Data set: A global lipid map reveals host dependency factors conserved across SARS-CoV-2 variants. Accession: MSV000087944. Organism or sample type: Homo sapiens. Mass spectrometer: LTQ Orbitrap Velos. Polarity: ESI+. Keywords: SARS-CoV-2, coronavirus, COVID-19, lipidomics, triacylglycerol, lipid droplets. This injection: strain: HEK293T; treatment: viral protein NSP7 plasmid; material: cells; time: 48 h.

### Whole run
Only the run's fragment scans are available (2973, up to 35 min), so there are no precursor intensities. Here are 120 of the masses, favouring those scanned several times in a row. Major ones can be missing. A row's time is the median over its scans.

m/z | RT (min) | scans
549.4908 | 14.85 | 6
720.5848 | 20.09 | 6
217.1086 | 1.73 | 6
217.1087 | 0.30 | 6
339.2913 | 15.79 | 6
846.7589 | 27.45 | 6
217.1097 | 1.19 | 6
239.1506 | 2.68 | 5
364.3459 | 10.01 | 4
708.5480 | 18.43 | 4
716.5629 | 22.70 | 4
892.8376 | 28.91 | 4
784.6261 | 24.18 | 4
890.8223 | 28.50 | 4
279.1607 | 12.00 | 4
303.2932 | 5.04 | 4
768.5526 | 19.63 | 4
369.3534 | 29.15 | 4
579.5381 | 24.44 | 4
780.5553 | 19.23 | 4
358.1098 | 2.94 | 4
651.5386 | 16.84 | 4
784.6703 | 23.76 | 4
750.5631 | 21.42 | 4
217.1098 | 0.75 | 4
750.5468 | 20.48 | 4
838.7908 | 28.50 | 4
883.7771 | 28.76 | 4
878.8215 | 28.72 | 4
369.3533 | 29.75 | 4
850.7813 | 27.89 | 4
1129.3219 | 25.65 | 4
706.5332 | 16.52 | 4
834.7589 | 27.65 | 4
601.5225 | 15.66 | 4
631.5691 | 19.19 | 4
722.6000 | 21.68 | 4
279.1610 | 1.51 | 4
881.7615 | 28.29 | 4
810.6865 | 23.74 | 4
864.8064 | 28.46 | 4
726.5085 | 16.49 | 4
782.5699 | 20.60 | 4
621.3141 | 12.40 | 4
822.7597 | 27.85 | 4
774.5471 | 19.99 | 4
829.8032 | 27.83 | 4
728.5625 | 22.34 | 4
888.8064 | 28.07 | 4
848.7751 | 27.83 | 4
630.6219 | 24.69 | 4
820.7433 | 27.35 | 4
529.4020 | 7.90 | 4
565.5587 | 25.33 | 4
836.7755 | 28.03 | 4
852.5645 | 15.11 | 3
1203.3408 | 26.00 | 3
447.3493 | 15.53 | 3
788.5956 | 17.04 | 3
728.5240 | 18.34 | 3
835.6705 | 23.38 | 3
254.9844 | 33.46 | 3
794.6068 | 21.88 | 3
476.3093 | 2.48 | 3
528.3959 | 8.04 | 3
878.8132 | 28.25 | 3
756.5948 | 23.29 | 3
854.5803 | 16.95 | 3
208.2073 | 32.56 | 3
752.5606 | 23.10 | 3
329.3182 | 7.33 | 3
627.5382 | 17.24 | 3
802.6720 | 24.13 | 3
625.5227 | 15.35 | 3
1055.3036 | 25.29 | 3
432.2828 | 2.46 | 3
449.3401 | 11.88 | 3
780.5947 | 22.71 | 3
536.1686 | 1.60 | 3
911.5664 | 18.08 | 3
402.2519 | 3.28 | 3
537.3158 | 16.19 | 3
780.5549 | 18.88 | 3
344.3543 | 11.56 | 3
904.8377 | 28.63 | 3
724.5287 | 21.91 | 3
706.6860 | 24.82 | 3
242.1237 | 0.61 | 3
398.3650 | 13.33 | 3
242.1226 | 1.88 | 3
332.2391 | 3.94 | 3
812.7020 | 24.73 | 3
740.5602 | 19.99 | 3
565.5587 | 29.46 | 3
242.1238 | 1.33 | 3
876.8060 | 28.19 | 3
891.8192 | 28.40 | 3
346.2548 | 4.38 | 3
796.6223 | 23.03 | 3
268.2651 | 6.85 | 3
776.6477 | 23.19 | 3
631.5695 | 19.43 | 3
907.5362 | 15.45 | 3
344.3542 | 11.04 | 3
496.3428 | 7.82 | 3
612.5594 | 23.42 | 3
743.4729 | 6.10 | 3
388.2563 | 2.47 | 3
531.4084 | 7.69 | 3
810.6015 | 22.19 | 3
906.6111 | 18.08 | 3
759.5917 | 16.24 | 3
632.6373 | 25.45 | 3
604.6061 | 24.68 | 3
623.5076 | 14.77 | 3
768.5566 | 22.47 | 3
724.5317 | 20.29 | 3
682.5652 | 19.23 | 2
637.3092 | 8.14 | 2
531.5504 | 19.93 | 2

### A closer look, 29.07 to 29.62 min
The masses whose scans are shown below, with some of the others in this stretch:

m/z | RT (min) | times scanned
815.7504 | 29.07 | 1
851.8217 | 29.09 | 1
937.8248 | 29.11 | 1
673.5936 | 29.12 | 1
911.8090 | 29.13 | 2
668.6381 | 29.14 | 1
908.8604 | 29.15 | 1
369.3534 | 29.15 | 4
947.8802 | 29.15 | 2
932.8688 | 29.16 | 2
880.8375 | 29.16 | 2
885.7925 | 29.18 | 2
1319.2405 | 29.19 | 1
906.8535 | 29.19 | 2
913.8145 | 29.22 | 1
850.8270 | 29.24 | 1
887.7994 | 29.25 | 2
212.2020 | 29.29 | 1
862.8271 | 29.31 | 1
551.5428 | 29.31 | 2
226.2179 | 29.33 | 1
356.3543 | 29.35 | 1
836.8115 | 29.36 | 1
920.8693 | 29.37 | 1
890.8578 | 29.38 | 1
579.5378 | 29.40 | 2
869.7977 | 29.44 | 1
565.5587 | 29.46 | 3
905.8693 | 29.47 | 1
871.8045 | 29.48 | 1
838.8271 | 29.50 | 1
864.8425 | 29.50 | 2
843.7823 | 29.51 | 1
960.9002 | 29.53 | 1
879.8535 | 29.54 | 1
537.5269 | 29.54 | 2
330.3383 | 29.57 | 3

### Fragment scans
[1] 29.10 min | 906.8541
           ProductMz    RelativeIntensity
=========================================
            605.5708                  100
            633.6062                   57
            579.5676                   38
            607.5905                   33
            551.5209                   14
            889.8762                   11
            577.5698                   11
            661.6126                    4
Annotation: Composition C57H112NO6+; not identified further. This scan alone may not settle the call.

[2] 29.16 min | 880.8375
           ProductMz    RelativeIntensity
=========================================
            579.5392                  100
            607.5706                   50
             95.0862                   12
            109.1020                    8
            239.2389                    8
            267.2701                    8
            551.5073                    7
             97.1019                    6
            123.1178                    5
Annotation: [M+NH4]+ of TG 52:0, C55H106O6 (rule-based lipid annotation). Only the total of carbons and double bonds is known.
Annotated peaks:
  95.0862 C7H11+
  97.1019 C7H13+
  109.1020 C8H13+
  123.1178 C9H15+
  239.2389 C16H31O+
  267.2701 C18H35O+
  551.5073 C35H67O4+
  579.5392 C37H71O4+
  607.5706 C39H75O4+

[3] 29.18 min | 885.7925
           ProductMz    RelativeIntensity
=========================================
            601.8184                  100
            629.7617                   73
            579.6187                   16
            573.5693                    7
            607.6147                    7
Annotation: Elutes with scan 2, and together they fit one molecule, C55H106O6, as [M+NH4]+ there and [M+Na]+ here. So this ion is probably C55H106NaO6+.

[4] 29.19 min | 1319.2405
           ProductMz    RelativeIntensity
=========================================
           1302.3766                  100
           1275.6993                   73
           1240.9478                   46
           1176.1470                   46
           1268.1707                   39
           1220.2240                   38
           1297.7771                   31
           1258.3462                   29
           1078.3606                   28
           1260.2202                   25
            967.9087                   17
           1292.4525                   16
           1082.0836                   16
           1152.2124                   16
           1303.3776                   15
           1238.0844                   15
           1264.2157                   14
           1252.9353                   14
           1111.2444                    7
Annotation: Best ion formula, uncertain: C90H160NO4+. This ion alone may not settle the call. Some main peaks are unassigned, so the spectrum may be mixed.

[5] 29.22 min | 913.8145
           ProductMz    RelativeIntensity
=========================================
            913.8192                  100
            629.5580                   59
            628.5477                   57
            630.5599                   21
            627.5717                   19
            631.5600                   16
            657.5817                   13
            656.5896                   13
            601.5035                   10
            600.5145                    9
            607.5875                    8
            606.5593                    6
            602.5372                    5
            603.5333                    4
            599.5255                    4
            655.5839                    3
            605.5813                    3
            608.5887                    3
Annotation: Best ion formula, uncertain: C57H108NaO6+. What was isolated is the M+2 isotope of that ion.

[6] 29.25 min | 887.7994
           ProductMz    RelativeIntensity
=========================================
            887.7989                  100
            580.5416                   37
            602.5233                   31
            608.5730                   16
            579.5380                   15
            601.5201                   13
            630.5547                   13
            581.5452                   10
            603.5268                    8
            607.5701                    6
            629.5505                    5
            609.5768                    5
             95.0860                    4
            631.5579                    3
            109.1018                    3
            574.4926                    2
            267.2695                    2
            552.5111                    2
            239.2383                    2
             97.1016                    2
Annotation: Best ion formula, uncertain: C55H106NaO6+. What was isolated is the M+2 isotope of that ion.

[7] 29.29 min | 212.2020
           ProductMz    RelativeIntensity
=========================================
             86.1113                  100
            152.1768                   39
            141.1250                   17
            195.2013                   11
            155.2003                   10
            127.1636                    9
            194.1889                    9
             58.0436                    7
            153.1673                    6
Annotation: Best ion formula, uncertain: C13H26NO+. Some main peaks are unassigned, so the spectrum may be mixed.

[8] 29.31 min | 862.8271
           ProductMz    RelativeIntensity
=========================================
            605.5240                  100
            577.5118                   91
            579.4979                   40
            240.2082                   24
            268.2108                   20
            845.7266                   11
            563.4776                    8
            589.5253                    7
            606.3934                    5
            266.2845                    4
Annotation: Composition C55H108NO5+; not identified further. This scan alone may not settle the call.

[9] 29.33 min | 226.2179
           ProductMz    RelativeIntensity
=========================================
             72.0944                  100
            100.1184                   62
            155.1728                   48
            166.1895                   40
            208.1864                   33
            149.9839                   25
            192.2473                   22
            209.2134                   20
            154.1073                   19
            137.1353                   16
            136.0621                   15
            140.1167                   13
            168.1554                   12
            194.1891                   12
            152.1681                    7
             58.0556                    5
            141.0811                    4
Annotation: Best ion formula, uncertain: C14H28NO+. Some main peaks are unassigned, so the spectrum may be mixed.

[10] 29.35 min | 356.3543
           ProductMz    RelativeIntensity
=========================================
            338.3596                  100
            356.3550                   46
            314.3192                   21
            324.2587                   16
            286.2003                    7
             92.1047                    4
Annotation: Composition C22H46NO2+; not identified further. Some main peaks are unassigned, so the spectrum may be mixed.

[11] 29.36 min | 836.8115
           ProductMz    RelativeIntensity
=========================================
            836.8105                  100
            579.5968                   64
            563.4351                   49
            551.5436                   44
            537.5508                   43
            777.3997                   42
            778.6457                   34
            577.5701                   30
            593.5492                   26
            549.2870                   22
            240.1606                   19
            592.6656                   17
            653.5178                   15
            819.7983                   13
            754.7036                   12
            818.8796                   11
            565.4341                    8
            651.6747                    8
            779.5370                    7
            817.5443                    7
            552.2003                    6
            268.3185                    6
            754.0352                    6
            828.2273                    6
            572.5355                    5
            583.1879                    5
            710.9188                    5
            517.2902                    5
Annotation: Best ion formula, uncertain: C53H106NO5+.

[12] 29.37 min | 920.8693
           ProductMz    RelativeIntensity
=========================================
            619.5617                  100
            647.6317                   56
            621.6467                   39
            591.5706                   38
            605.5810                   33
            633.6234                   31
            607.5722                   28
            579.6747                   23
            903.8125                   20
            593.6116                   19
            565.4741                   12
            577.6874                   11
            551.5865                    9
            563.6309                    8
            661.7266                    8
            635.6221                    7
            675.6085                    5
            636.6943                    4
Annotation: Best ion formula, uncertain: C58H114NO6+.

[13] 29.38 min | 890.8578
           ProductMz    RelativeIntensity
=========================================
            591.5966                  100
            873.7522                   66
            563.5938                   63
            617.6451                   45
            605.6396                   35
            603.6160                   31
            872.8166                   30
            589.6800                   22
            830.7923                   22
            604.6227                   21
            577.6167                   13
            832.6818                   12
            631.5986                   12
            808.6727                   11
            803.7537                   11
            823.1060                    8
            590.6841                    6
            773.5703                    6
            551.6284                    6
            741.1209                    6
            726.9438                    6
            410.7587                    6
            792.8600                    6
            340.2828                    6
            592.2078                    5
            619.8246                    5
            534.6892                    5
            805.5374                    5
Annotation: Best ion formula, uncertain: C57H112NO5+.

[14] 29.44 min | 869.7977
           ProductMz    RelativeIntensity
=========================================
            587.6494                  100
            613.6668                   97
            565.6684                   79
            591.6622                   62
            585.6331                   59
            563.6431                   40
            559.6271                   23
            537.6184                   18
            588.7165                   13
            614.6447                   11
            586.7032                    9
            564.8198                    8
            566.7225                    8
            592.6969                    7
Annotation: Best ion formula, uncertain: C55H106NaO5+. This ion alone may not settle the call.

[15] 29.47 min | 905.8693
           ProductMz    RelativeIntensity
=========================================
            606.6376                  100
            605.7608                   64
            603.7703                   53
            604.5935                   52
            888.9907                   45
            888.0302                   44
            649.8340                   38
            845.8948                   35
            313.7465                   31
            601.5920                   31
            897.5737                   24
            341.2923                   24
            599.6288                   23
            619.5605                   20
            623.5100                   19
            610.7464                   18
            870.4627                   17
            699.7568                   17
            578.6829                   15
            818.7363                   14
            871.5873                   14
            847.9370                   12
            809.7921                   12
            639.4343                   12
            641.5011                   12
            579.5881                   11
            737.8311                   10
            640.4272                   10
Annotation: Best ion formula, uncertain: C57H113N2O5+. This ion alone may not settle the call.

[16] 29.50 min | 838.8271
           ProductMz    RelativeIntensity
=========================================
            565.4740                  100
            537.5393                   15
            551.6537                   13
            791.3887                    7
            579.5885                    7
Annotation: Composition C53H108NO5+; not identified further. This scan alone may not settle the call. Some main peaks are unassigned, so the spectrum may be mixed.

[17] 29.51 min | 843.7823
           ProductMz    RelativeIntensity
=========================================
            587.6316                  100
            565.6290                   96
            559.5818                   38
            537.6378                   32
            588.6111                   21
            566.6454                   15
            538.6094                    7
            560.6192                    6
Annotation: Best ion formula, uncertain: C53H104NaO5+. This ion alone may not settle the call.

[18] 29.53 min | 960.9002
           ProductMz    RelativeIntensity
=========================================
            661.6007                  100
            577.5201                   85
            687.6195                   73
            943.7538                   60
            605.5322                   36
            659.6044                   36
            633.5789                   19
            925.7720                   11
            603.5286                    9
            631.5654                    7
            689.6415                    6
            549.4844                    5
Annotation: Composition C61H118NO6+; not identified further.

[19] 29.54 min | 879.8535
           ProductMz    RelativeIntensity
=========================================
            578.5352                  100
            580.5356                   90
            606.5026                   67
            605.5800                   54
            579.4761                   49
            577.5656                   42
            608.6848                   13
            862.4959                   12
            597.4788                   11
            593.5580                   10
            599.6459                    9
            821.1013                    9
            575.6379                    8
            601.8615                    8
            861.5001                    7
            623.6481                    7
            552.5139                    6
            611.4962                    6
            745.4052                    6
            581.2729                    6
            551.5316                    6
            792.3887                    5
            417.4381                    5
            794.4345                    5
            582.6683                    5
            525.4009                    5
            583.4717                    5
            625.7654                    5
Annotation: Best ion formula, uncertain: C55H111N2O5+. This ion alone may not settle the call.

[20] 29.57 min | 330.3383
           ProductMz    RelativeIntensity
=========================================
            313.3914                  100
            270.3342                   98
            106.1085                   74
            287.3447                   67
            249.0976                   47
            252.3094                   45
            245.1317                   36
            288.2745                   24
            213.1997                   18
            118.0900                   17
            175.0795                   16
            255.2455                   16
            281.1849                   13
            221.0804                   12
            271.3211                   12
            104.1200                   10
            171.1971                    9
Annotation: Best ion formula, uncertain: C20H44NO2+. Some main peaks are unassigned, so the spectrum may be mixed.

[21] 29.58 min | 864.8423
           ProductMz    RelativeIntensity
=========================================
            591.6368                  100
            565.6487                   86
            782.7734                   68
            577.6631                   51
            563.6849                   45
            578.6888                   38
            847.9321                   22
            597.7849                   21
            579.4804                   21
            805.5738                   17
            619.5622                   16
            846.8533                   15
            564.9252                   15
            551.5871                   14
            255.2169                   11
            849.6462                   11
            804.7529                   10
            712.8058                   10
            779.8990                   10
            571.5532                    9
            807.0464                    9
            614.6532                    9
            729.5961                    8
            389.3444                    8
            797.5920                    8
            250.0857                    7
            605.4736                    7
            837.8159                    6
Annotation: Best ion formula, uncertain: C55H110NO5+.

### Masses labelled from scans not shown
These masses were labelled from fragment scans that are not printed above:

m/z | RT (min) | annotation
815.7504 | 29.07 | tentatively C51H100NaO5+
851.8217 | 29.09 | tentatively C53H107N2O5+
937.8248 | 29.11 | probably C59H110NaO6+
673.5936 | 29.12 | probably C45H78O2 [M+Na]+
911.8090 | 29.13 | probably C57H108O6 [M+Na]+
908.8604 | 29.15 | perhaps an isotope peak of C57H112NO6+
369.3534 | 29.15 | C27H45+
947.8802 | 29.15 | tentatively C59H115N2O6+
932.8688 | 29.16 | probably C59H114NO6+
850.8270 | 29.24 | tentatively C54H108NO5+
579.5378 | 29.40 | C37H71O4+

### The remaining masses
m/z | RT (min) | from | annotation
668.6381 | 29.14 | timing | probably [M+NH4]+ of the molecule that gives 673.5936 (C45H78O2)
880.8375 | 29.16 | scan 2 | TG 52:0, C55H106O6 [M+NH4]+
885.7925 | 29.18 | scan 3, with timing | probably [M+Na]+ of the molecule that gives 880.8375 (TG 52:0)
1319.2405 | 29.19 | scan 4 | tentatively C90H160NO4+ (the spectrum may be mixed)
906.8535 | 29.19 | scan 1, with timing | probably [M+NH4]+ of the molecule that gives 911.8090 (C57H108O6)
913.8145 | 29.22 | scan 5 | perhaps an isotope peak of C57H108NaO6+
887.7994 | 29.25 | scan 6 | perhaps an isotope peak of C55H106NaO6+
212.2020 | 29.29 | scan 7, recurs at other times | tentatively C13H26NO+ (the spectrum may be mixed) (perhaps background, or a peak's tail)
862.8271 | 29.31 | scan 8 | probably C55H108NO5+
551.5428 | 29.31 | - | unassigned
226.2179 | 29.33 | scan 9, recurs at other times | tentatively C14H28NO+ (the spectrum may be mixed) (perhaps background, or a peak's tail)
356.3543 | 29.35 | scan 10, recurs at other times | probably C22H46NO2+ (the spectrum may be mixed) (perhaps background, or a peak's tail)
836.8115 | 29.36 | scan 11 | tentatively C53H106NO5+
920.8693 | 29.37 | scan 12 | tentatively C58H114NO6+
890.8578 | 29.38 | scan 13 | tentatively C57H112NO5+
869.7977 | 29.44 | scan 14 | tentatively C55H106NaO5+
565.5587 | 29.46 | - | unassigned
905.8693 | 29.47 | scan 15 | tentatively C57H113N2O5+
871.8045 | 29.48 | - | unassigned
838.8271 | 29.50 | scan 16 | probably C53H108NO5+ (the spectrum may be mixed)
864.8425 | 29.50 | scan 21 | tentatively C55H110NO5+
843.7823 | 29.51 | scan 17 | tentatively C53H104NaO5+
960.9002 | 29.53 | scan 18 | probably C61H118NO6+
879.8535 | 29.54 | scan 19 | tentatively C55H111N2O5+
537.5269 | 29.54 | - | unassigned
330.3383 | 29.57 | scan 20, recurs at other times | tentatively C20H44NO2+ (the spectrum may be mixed) (perhaps background, or a peak's tail)

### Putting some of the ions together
- At 29.12 min, 2 masses probably come from one molecule, C45H78O2: 673.5936 [M+Na]+ and 668.6381 [M+NH4]+.
- At 29.13 min, 2 masses probably come from one molecule, C57H108O6: 911.8090 [M+Na]+ and 906.8535 [M+NH4]+.
- At 29.16 min, 2 masses probably come from one molecule, TG 52:0 (C55H106O6): 880.8375 [M+NH4]+ and 885.7925 [M+Na]+.